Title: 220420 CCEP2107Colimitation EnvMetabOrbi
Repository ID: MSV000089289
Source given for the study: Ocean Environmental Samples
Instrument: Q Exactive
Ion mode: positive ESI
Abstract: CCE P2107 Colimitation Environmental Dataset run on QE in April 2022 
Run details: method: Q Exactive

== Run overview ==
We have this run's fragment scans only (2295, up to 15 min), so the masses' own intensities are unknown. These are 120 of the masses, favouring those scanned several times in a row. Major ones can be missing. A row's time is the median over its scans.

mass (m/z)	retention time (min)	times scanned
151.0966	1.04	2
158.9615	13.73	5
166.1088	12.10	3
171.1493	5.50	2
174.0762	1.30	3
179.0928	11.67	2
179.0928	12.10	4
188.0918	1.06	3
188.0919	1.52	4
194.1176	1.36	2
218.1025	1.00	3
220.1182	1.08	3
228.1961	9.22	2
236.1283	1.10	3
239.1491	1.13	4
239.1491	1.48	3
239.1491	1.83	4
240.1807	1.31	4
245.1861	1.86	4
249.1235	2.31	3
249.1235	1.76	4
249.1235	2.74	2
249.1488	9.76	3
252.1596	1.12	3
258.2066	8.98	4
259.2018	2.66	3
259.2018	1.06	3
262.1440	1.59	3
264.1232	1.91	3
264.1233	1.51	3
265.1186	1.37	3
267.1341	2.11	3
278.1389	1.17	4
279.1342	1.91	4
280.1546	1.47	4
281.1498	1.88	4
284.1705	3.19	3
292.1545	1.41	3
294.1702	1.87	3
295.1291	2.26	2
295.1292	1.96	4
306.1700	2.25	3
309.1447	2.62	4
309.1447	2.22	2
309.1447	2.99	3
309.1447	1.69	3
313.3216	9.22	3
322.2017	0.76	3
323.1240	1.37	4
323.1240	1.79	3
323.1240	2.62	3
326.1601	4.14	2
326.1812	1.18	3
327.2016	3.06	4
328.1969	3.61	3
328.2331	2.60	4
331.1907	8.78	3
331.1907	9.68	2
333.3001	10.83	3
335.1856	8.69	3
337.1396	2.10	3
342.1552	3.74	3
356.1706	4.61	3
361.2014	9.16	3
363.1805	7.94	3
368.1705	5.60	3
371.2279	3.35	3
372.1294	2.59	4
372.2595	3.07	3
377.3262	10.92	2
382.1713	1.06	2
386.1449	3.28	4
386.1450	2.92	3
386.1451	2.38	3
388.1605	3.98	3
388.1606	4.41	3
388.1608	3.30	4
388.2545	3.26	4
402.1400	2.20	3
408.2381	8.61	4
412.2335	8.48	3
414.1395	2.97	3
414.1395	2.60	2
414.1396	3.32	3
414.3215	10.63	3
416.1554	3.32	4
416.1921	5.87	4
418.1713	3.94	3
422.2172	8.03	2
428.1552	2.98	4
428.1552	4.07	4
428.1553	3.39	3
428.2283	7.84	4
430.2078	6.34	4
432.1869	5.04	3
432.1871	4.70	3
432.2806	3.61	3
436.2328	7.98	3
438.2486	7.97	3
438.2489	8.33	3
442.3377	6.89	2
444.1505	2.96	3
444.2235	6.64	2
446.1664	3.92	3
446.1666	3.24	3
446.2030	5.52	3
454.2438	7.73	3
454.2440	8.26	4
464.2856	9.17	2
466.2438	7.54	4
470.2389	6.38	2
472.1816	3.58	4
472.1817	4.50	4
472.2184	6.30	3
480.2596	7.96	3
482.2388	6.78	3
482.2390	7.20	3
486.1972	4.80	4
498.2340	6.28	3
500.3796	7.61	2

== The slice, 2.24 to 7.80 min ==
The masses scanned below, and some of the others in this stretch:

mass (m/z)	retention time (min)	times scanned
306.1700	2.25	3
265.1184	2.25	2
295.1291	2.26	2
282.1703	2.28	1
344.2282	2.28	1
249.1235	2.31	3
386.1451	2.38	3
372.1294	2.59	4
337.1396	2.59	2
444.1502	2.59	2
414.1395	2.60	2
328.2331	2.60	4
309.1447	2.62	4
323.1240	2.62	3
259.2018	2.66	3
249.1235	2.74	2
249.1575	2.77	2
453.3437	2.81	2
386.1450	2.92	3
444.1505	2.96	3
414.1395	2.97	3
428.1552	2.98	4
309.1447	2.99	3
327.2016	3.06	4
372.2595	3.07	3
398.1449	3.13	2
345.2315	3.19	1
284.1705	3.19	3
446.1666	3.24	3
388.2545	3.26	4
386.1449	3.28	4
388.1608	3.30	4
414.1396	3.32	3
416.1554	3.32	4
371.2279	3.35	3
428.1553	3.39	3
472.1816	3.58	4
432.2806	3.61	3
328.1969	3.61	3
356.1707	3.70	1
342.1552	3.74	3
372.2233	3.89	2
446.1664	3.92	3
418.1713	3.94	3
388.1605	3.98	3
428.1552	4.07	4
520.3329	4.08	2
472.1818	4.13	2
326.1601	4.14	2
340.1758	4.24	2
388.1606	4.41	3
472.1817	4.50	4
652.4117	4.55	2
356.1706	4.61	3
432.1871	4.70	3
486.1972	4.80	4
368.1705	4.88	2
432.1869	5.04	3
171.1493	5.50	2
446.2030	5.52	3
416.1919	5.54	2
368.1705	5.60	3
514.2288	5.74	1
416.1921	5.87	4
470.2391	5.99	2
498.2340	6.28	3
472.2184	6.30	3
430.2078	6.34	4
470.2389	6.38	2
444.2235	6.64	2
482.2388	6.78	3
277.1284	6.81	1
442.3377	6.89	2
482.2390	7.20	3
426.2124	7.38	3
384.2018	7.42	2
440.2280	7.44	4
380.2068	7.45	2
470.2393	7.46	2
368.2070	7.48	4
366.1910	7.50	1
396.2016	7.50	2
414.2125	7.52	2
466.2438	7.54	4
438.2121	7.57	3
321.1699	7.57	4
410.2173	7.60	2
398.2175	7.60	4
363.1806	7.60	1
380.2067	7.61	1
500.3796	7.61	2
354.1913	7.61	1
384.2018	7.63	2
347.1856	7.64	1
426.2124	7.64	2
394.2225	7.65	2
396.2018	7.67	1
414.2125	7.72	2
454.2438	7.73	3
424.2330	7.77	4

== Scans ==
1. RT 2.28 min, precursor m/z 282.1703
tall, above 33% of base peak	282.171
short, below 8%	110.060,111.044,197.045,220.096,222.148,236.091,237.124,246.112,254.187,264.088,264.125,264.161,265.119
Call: C15H24NO4+; most likely C15H23NO4 as [M+H]+. No structure assigned.

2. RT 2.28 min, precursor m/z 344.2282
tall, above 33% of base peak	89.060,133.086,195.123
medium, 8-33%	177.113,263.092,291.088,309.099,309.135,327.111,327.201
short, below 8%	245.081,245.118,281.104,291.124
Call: Tentatively heptaethylene glycol, OCCOCCOCCOCCOCCOCCOCCO (C14H30O8, [M+NH4]+).
Annotated peaks:
  89.060 = C4H9O2+
  133.086 = C6H13O3+
  177.113 = C8H17O4+
  195.123 = C8H19O5+
  327.201 = C14H31O8+
Candidates for C14H30O8 [M+NH4]+, with the chance of each:
  heptaethylene glycol, OCCOCCOCCOCCOCCOCCOCCO: 0.52
  not listed: 0.48

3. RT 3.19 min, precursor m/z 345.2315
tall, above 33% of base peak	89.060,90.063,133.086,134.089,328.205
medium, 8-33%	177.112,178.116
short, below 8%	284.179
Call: Likely heptaethylene glycol, OCCOCCOCCOCCOCCOCCOCCO (C14H30O8, [M+NH4]+). The selected precursor is its M+1 isotope peak.

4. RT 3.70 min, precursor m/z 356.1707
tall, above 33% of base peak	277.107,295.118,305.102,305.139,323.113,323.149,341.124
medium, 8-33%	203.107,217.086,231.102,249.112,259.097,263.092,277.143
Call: Best ion formula, uncertain: C17H26NO7+.
Annotated peaks:
  203.107 = C13H15O2+
  231.102 = C14H15O3+
  249.112 = C14H17O4+
  259.097 = C15H15O4+
  263.092 = C14H15O5+
  277.107 = C15H17O5+
  277.143 = C16H21O4+
  295.118 = C15H19O6+

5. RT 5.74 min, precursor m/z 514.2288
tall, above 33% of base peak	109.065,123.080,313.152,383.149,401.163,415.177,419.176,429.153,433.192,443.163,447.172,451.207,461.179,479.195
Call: Composition C24H36NO11+; not identified further.
Annotated peaks:
  109.065 = C7H9O+
  123.080 = C8H11O+
  313.152 = C15H23NO6+•
  383.149 = C22H23O6+
  415.177 = C23H27O7+

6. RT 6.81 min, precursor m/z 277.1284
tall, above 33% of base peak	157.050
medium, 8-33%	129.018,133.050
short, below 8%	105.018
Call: Tentatively Triethyl citrate, CCOC(=O)CC(O)(CC(=O)OCC)C(=O)OCC (C12H20O7, [M+H]+).
Annotated peaks:
  105.018 = C3H5O4+
  129.018 = C5H5O4+
  133.050 = C5H9O4+
  157.050 = C7H9O4+
Candidates for C12H20O7 [M+H]+, with the chance of each:
  Triethyl citrate, CCOC(=O)CC(O)(CC(=O)OCC)C(=O)OCC: 0.63
  not listed: 0.37

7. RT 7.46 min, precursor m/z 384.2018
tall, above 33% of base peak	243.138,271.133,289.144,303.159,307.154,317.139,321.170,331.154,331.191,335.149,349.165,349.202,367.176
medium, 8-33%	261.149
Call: C19H30NO7+; most likely C19H26O7 as [M+NH4]+. No structure assigned.
Annotated peaks:
  243.138 = C16H19O2+
  261.149 = C16H21O3+
  271.133 = C17H19O3+
  289.144 = C17H21O4+
  303.159 = C18H23O4+
  307.154 = C17H23O5+
  317.139 = C18H21O5+
  321.170 = C18H25O5+
  331.154 = C19H23O5+
  335.149 = C18H23O6+
  349.165 = C19H25O6+
  367.176 = C19H27O7+

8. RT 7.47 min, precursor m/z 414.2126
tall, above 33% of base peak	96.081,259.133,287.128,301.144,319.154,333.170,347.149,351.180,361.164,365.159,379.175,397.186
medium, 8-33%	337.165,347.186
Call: Composition C20H32NO8+; not identified further.
Annotated peaks:
  287.128 = C17H19O4+
  301.144 = C18H21O4+
  319.154 = C18H23O5+
  333.170 = C19H25O5+
  337.165 = C18H25O6+
  347.149 = C19H23O6+
  351.180 = C19H27O6+
  361.164 = C20H25O6+
  365.159 = C19H25O7+
  379.175 = C20H27O7+
  397.186 = C20H29O8+

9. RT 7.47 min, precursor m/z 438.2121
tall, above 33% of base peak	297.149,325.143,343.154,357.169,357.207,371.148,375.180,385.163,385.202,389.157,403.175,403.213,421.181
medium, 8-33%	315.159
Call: C22H32NO8+; most likely C22H28O8 as [M+NH4]+. No structure assigned.
Annotated peaks:
  297.149 = C19H21O3+
  315.159 = C19H23O4+
  325.143 = C20H21O4+
  343.154 = C20H23O5+
  357.169 = C21H25O5+
  375.180 = C21H27O6+
  403.175 = C22H27O7+

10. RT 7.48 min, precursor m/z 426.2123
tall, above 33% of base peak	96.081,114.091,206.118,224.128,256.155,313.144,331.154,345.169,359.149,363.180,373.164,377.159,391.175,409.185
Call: Composition C21H32NO8+; not identified further.
Annotated peaks:
  206.118 = C12H16NO2+
  224.128 = C12H18NO3+
  256.155 = C13H22NO4+
  313.144 = C19H21O4+
  331.154 = C19H23O5+
  345.169 = C20H25O5+
  359.149 = C20H23O6+
  363.180 = C20H27O6+
  373.164 = C21H25O6+
  377.159 = C20H25O7+
  391.175 = C21H27O7+
  409.185 = C21H29O8+

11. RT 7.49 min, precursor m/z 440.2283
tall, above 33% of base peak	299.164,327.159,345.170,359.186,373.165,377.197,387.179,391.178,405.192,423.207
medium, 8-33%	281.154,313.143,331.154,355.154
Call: C22H34NO8+; most likely C22H30O8 as [M+NH4]+. No structure assigned.
Annotated peaks:
  281.154 = C19H21O2+
  299.164 = C19H23O3+
  313.143 = C19H21O4+
  327.159 = C20H23O4+
  331.154 = C19H23O5+
  345.170 = C20H25O5+
  355.154 = C21H23O5+
  359.186 = C21H27O5+
  373.165 = C21H25O6+
  377.197 = C21H29O6+
  405.192 = C22H29O7+

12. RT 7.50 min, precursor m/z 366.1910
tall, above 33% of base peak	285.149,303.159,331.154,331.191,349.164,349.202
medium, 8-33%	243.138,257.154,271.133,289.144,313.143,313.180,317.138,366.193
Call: C19H28NO6+; most likely C19H24O6 as [M+NH4]+. No structure assigned.
Annotated peaks:
  243.138 = C16H19O2+
  257.154 = C17H21O2+
  271.133 = C17H19O3+
  285.149 = C18H21O3+
  289.144 = C17H21O4+
  303.159 = C18H23O4+
  313.143 = C19H21O4+
  317.138 = C18H21O5+
  331.154 = C19H23O5+
  349.164 = C19H25O6+
  366.193 = C19H28NO6+ precursor

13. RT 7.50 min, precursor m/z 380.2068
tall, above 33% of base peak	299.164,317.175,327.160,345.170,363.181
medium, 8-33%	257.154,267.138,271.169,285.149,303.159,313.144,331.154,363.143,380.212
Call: C20H30NO6+; most likely C20H26O6 as [M+NH4]+. No structure assigned.
Annotated peaks:
  257.154 = C17H21O2+
  267.138 = C18H19O2+
  271.169 = C18H23O2+
  285.149 = C18H21O3+
  299.164 = C19H23O3+
  303.159 = C18H23O4+
  313.144 = C19H21O4+
  317.175 = C19H25O4+
  327.160 = C20H23O4+
  331.154 = C19H23O5+
  345.170 = C20H25O5+
  363.181 = C20H27O6+

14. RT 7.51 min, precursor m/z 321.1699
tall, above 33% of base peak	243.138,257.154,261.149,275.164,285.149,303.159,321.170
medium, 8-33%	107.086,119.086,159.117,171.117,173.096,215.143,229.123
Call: Composition C18H25O5+; not identified further.
Annotated peaks:
  107.086 = C8H11+
  119.086 = C9H11+
  159.117 = C12H15+
  171.117 = C13H15+
  173.096 = C12H13O+
  215.143 = C15H19O+
  229.123 = C15H17O2+
  243.138 = C16H19O2+
  257.154 = C17H21O2+
  261.149 = C16H21O3+
  275.164 = C17H23O3+
  285.149 = C18H21O3+
  303.159 = C18H23O4+
  321.170 = C18H25O5+ precursor

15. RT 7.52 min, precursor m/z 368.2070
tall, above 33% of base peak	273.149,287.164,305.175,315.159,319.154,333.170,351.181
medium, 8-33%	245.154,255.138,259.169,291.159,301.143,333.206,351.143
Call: C19H30NO6+; most likely C19H26O6 as [M+NH4]+. No structure assigned.
Annotated peaks:
  245.154 = C16H21O2+
  255.138 = C17H19O2+
  259.169 = C17H23O2+
  273.149 = C17H21O3+
  287.164 = C18H23O3+
  291.159 = C17H23O4+
  301.143 = C18H21O4+
  305.175 = C18H25O4+
  315.159 = C19H23O4+
  319.154 = C18H23O5+
  333.170 = C19H25O5+
  351.181 = C19H27O6+

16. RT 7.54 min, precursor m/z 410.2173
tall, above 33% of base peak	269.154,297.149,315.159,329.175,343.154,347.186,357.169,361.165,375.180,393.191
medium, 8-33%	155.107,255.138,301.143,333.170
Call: C21H32NO7+; most likely C21H28O7 as [M+NH4]+. No structure assigned.
Annotated peaks:
  155.107 = C9H15O2+
  269.154 = C18H21O2+
  297.149 = C19H21O3+
  301.143 = C18H21O4+
  315.159 = C19H23O4+
  329.175 = C20H25O4+
  333.170 = C19H25O5+
  343.154 = C20H23O5+
  347.186 = C20H27O5+
  357.169 = C21H25O5+
  361.165 = C20H25O6+
  375.180 = C21H27O6+
  393.191 = C21H29O7+

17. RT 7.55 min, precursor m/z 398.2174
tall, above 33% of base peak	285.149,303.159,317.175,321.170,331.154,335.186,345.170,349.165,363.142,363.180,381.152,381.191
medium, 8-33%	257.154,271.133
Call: C20H32NO7+; most likely C20H28O7 as [M+NH4]+. No structure assigned.
Annotated peaks:
  257.154 = C17H21O2+
  271.133 = C17H19O3+
  285.149 = C18H21O3+
  303.159 = C18H23O4+
  317.175 = C19H25O4+
  321.170 = C18H25O5+
  331.154 = C19H23O5+
  335.186 = C19H27O5+
  345.170 = C20H25O5+
  349.165 = C19H25O6+
  363.180 = C20H27O6+
  381.191 = C20H29O7+

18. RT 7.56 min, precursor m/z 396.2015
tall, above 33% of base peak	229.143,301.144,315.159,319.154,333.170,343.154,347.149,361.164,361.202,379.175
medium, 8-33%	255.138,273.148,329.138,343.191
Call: C20H30NO7+; most likely C20H26O7 as [M+NH4]+. No structure assigned.
Annotated peaks:
  255.138 = C17H19O2+
  273.148 = C17H21O3+
  301.144 = C18H21O4+
  315.159 = C19H23O4+
  319.154 = C18H23O5+
  329.138 = C19H21O5+
  333.170 = C19H25O5+
  343.154 = C20H23O5+
  347.149 = C19H23O6+
  361.164 = C20H25O6+
  379.175 = C20H27O7+

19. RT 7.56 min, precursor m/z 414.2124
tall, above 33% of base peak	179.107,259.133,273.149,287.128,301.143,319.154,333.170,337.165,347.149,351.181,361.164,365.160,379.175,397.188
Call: C20H32NO8+; most likely C20H28O8 as [M+NH4]+. No structure assigned.
Annotated peaks:
  179.107 = C11H15O2+
  273.149 = C17H21O3+
  287.128 = C17H19O4+
  301.143 = C18H21O4+
  319.154 = C18H23O5+
  333.170 = C19H25O5+
  337.165 = C18H25O6+
  347.149 = C19H23O6+
  351.181 = C19H27O6+
  361.164 = C20H25O6+
  365.160 = C19H25O7+
  379.175 = C20H27O7+

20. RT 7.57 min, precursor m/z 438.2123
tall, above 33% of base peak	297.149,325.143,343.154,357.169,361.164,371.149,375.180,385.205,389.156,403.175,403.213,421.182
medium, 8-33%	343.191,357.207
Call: C22H32NO8+; most likely C22H28O8 as [M+NH4]+. No structure assigned.
Annotated peaks:
  297.149 = C19H21O3+
  325.143 = C20H21O4+
  343.154 = C20H23O5+
  343.191 = C21H27O4+
  357.169 = C21H25O5+
  361.164 = C20H25O6+
  371.149 = C21H23O6+
  375.180 = C21H27O6+
  403.175 = C22H27O7+

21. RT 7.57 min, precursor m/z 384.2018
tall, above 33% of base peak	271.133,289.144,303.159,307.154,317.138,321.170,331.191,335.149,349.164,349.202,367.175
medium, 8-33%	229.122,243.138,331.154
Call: C19H30NO7+; most likely C19H26O7 as [M+NH4]+. No structure assigned.
Annotated peaks:
  243.138 = C16H19O2+
  271.133 = C17H19O3+
  289.144 = C17H21O4+
  303.159 = C18H23O4+
  307.154 = C17H23O5+
  317.138 = C18H21O5+
  321.170 = C18H25O5+
  331.154 = C19H23O5+
  335.149 = C18H23O6+
  349.164 = C19H25O6+
  367.175 = C19H27O7+

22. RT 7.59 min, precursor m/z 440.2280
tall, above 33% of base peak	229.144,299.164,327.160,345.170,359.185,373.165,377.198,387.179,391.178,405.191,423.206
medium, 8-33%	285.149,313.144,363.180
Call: C22H34NO8+; most likely C22H30O8 as [M+NH4]+. No structure assigned.
Annotated peaks:
  229.144 = C12H21O4+
  299.164 = C19H23O3+
  313.144 = C19H21O4+
  327.160 = C20H23O4+
  345.170 = C20H25O5+
  359.185 = C21H27O5+
  363.180 = C20H27O6+
  373.165 = C21H25O6+
  405.191 = C22H29O7+

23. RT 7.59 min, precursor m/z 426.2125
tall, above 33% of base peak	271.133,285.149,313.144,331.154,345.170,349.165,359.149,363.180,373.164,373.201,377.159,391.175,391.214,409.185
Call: Composition C21H32NO8+; not identified further.
Annotated peaks:
  285.149 = C18H21O3+
  313.144 = C19H21O4+
  331.154 = C19H23O5+
  345.170 = C20H25O5+
  349.165 = C19H25O6+
  359.149 = C20H23O6+
  363.180 = C20H27O6+
  377.159 = C20H25O7+
  391.175 = C21H27O7+
  409.185 = C21H29O8+

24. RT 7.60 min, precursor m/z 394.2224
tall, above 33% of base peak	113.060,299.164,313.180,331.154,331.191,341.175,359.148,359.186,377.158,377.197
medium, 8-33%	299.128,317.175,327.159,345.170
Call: C21H32NO6+; most likely C21H28O6 as [M+NH4]+. No structure assigned.
Annotated peaks:
  113.060 = C6H9O2+
  299.128 = C18H19O4+
  299.164 = C19H23O3+
  313.180 = C20H25O3+
  317.175 = C19H25O4+
  327.159 = C20H23O4+
  331.154 = C19H23O5+
  331.191 = C20H27O4+
  341.175 = C21H25O4+
  345.170 = C20H25O5+
  359.186 = C21H27O5+
  377.197 = C21H29O6+

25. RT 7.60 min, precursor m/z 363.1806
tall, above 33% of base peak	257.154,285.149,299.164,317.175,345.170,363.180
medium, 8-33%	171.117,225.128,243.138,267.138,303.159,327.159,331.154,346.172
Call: Composition C20H27O6+; not identified further.
Annotated peaks:
  171.117 = C13H15+
  225.128 = C16H17O+
  243.138 = C16H19O2+
  257.154 = C17H21O2+
  267.138 = C18H19O2+
  285.149 = C18H21O3+
  299.164 = C19H23O3+
  303.159 = C18H23O4+
  317.175 = C19H25O4+
  327.159 = C20H23O4+
  331.154 = C19H23O5+
  345.170 = C20H25O5+
  363.180 = C20H27O6+ precursor

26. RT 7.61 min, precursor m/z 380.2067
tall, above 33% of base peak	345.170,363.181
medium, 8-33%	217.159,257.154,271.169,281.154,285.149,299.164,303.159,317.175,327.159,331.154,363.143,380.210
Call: C20H30NO6+; most likely C20H26O6 as [M+NH4]+. No structure assigned.
Annotated peaks:
  217.159 = C15H21O+
  257.154 = C17H21O2+
  271.169 = C18H23O2+
  281.154 = C19H21O2+
  285.149 = C18H21O3+
  299.164 = C19H23O3+
  303.159 = C18H23O4+
  317.175 = C19H25O4+
  327.159 = C20H23O4+
  331.154 = C19H23O5+
  345.170 = C20H25O5+
  363.181 = C20H27O6+
  380.210 = C20H30NO6+ precursor

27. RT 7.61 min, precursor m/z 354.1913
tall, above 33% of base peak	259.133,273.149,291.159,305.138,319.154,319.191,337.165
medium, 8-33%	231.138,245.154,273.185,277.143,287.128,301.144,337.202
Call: C18H28NO6+; most likely C18H24O6 as [M+NH4]+. No structure assigned.
Annotated peaks:
  231.138 = C15H19O2+
  245.154 = C16H21O2+
  259.133 = C16H19O3+
  273.149 = C17H21O3+
  277.143 = C16H21O4+
  287.128 = C17H19O4+
  291.159 = C17H23O4+
  301.144 = C18H21O4+
  305.138 = C17H21O5+
  319.154 = C18H23O5+
  337.165 = C18H25O6+

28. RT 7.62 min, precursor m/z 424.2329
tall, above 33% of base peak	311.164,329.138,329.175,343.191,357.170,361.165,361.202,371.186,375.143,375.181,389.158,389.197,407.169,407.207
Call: C22H34NO7+; most likely C22H30O7 as [M+NH4]+. No structure assigned.
Annotated peaks:
  311.164 = C20H23O3+
  329.138 = C19H21O5+
  329.175 = C20H25O4+
  343.191 = C21H27O4+
  357.170 = C21H25O5+
  361.165 = C20H25O6+
  361.202 = C21H29O5+
  371.186 = C22H27O5+
  375.181 = C21H27O6+
  389.197 = C22H29O6+
  407.207 = C22H31O7+

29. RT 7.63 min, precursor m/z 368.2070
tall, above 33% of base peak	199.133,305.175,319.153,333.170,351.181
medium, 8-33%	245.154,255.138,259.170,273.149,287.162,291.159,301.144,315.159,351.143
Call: C19H30NO6+; most likely C19H26O6 as [M+NH4]+. No structure assigned.
Annotated peaks:
  199.133 = C11H19O3+
  245.154 = C16H21O2+
  255.138 = C17H19O2+
  259.170 = C17H23O2+
  273.149 = C17H21O3+
  291.159 = C17H23O4+
  301.144 = C18H21O4+
  305.175 = C18H25O4+
  315.159 = C19H23O4+
  319.153 = C18H23O5+
  333.170 = C19H25O5+
  351.181 = C19H27O6+

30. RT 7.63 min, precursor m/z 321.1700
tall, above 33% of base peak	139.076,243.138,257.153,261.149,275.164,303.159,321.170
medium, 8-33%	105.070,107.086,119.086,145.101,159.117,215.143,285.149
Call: Composition C18H25O5+; not identified further.
Annotated peaks:
  105.070 = C8H9+
  107.086 = C8H11+
  119.086 = C9H11+
  139.076 = C8H11O2+
  145.101 = C11H13+
  159.117 = C12H15+
  215.143 = C15H19O+
  243.138 = C16H19O2+
  257.153 = C17H21O2+
  261.149 = C16H21O3+
  275.164 = C17H23O3+
  285.149 = C18H21O3+
  303.159 = C18H23O4+
  321.170 = C18H25O5+ precursor

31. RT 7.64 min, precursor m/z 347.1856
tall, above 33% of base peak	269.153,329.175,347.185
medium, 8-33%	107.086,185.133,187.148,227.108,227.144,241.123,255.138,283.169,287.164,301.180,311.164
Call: Composition C20H27O5+; not identified further.
Annotated peaks:
  107.086 = C8H11+
  185.133 = C14H17+
  187.148 = C14H19+
  227.108 = C15H15O2+
  227.144 = C16H19O+
  241.123 = C16H17O2+
  255.138 = C17H19O2+
  269.153 = C18H21O2+
  283.169 = C19H23O2+
  287.164 = C18H23O3+
  301.180 = C19H25O3+
  311.164 = C20H23O3+
  329.175 = C20H25O4+
  347.185 = C20H27O5+ precursor

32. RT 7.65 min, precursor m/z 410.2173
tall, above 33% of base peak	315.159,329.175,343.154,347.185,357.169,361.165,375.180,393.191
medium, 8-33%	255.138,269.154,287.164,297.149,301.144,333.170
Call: C21H32NO7+; most likely C21H28O7 as [M+NH4]+. No structure assigned.
Annotated peaks:
  269.154 = C18H21O2+
  287.164 = C18H23O3+
  297.149 = C19H21O3+
  301.144 = C18H21O4+
  315.159 = C19H23O4+
  329.175 = C20H25O4+
  333.170 = C19H25O5+
  343.154 = C20H23O5+
  347.185 = C20H27O5+
  357.169 = C21H25O5+
  361.165 = C20H25O6+
  375.180 = C21H27O6+
  393.191 = C21H29O7+

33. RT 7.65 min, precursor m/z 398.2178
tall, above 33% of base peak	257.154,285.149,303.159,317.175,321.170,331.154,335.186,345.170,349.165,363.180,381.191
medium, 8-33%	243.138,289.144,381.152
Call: C20H32NO7+; most likely C20H28O7 as [M+NH4]+. No structure assigned.
Annotated peaks:
  257.154 = C17H21O2+
  285.149 = C18H21O3+
  289.144 = C17H21O4+
  303.159 = C18H23O4+
  317.175 = C19H25O4+
  321.170 = C18H25O5+
  331.154 = C19H23O5+
  335.186 = C19H27O5+
  345.170 = C20H25O5+
  349.165 = C19H25O6+
  363.180 = C20H27O6+
  381.191 = C20H29O7+

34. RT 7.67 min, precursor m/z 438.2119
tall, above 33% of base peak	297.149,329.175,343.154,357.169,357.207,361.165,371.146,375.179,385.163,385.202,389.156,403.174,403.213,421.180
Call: C22H32NO8+; most likely C22H28O8 as [M+NH4]+. No structure assigned.
Annotated peaks:
  297.149 = C19H21O3+
  329.175 = C20H25O4+
  343.154 = C20H23O5+
  357.169 = C21H25O5+
  361.165 = C20H25O6+
  403.174 = C22H27O7+

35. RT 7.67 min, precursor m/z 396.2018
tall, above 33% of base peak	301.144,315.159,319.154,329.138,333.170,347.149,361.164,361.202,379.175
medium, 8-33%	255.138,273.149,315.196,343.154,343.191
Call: C20H30NO7+; most likely C20H26O7 as [M+NH4]+. No structure assigned.
Annotated peaks:
  255.138 = C17H19O2+
  273.149 = C17H21O3+
  301.144 = C18H21O4+
  315.159 = C19H23O4+
  319.154 = C18H23O5+
  329.138 = C19H21O5+
  333.170 = C19H25O5+
  343.154 = C20H23O5+
  347.149 = C19H23O6+
  361.164 = C20H25O6+
  379.175 = C20H27O7+

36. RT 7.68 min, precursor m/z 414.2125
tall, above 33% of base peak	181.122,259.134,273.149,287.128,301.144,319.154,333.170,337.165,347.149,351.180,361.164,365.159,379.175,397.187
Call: C20H32NO8+; most likely C20H28O8 as [M+NH4]+. No structure assigned.
Annotated peaks:
  181.122 = C11H17O2+
  273.149 = C17H21O3+
  287.128 = C17H19O4+
  301.144 = C18H21O4+
  319.154 = C18H23O5+
  333.170 = C19H25O5+
  337.165 = C18H25O6+
  347.149 = C19H23O6+
  351.180 = C19H27O6+
  361.164 = C20H25O6+
  365.159 = C19H25O7+
  379.175 = C20H27O7+
  397.187 = C20H29O8+

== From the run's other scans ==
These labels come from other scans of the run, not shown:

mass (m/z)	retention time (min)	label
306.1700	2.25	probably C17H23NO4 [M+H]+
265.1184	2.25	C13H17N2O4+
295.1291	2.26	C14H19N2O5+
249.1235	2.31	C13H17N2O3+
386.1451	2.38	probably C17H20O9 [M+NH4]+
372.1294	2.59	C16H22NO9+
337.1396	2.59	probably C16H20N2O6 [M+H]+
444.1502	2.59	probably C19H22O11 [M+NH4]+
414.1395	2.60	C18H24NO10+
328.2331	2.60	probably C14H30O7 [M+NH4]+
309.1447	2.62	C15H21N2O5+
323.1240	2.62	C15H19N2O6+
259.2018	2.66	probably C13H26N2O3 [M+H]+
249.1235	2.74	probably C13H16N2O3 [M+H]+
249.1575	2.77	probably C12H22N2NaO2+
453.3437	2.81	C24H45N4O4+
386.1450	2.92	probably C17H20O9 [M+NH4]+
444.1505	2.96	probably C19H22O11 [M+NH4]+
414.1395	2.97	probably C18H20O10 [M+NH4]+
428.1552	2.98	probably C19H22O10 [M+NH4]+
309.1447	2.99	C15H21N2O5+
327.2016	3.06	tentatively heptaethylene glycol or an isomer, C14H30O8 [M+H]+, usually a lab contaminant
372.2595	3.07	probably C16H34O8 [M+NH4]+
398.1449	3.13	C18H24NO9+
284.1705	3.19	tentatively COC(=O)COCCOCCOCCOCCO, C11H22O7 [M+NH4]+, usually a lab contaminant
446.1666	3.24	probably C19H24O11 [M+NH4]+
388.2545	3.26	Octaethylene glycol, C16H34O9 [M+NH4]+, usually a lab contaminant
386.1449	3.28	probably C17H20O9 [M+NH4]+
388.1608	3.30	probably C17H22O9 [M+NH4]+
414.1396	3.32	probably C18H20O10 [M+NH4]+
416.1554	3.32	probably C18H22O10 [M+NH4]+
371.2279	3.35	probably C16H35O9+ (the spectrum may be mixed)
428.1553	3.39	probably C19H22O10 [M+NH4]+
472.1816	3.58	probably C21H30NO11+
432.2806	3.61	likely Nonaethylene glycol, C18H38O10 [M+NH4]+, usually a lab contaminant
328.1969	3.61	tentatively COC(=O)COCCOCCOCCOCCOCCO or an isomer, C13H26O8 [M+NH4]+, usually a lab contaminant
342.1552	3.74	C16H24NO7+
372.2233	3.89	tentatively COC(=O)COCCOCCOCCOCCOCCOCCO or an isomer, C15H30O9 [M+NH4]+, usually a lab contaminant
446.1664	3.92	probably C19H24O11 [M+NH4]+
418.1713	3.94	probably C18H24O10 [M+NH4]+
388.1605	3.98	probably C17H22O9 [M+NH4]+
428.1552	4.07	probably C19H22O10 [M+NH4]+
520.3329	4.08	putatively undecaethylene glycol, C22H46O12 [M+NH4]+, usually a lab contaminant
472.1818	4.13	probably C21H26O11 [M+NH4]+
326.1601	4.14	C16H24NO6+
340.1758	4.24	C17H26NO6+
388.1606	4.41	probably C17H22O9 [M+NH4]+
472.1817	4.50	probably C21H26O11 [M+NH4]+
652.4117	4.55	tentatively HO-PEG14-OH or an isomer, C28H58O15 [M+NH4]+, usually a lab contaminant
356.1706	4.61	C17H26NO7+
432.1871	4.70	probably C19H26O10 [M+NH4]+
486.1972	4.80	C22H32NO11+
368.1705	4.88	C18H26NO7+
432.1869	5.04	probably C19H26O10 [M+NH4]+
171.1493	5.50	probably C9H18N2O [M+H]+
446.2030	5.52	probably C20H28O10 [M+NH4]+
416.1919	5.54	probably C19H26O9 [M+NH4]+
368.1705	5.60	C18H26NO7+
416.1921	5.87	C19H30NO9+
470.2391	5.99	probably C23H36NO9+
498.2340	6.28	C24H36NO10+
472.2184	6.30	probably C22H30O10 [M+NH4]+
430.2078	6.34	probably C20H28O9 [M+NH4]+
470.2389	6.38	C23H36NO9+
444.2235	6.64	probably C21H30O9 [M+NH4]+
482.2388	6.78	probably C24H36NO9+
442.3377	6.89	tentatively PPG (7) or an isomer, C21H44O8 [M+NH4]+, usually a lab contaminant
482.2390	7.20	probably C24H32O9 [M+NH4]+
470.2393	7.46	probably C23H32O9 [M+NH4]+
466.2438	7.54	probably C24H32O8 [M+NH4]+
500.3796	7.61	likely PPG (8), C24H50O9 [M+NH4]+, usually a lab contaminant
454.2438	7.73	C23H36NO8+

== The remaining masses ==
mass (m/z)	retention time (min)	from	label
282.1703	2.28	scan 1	probably C15H23NO4 [M+H]+
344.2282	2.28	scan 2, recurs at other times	tentatively heptaethylene glycol, C14H30O8 [M+NH4]+, usually a lab contaminant (perhaps background, or a peak's tail)
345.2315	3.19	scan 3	perhaps an isotope peak of C14H34NO8+
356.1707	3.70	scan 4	tentatively C17H26NO7+
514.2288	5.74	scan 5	C24H36NO11+
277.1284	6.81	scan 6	tentatively Triethyl citrate, C12H20O7 [M+H]+, usually a lab contaminant
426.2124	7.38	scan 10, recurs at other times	C21H32NO8+ (perhaps background, or a peak's tail)
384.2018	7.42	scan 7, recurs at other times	probably C19H26O7 [M+NH4]+ (perhaps background, or a peak's tail)
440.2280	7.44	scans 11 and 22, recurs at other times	probably C22H30O8 [M+NH4]+ (perhaps background, or a peak's tail)
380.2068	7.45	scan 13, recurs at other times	probably C20H26O6 [M+NH4]+ (perhaps background, or a peak's tail)
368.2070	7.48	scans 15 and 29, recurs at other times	probably C19H26O6 [M+NH4]+ (perhaps background, or a peak's tail)
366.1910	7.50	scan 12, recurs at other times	probably C19H24O6 [M+NH4]+ (perhaps background, or a peak's tail)
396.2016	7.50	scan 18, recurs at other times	probably C20H26O7 [M+NH4]+ (perhaps background, or a peak's tail)
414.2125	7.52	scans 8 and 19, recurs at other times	probably C20H28O8 [M+NH4]+ (perhaps background, or a peak's tail)
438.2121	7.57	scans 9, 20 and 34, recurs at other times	probably C22H28O8 [M+NH4]+ (perhaps background, or a peak's tail)
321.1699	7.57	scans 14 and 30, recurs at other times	C18H25O5+ (perhaps background, or a peak's tail)
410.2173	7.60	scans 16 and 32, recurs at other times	probably C21H28O7 [M+NH4]+ (perhaps background, or a peak's tail)
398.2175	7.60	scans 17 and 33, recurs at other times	probably C20H28O7 [M+NH4]+ (perhaps background, or a peak's tail)
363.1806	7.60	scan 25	C20H27O6+
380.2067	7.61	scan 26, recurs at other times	probably C20H26O6 [M+NH4]+ (perhaps background, or a peak's tail)
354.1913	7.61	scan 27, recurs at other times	probably C18H24O6 [M+NH4]+ (perhaps background, or a peak's tail)
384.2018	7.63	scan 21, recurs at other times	probably C19H26O7 [M+NH4]+ (perhaps background, or a peak's tail)
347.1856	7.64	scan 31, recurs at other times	C20H27O5+ (perhaps background, or a peak's tail)
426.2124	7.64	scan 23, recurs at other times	C21H32NO8+ (perhaps background, or a peak's tail)
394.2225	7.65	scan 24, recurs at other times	probably C21H28O6 [M+NH4]+ (perhaps background, or a peak's tail)
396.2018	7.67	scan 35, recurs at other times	probably C20H26O7 [M+NH4]+ (perhaps background, or a peak's tail)
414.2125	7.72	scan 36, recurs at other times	probably C20H28O8 [M+NH4]+ (perhaps background, or a peak's tail)
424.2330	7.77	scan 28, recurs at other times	probably C22H30O7 [M+NH4]+ (perhaps background, or a peak's tail)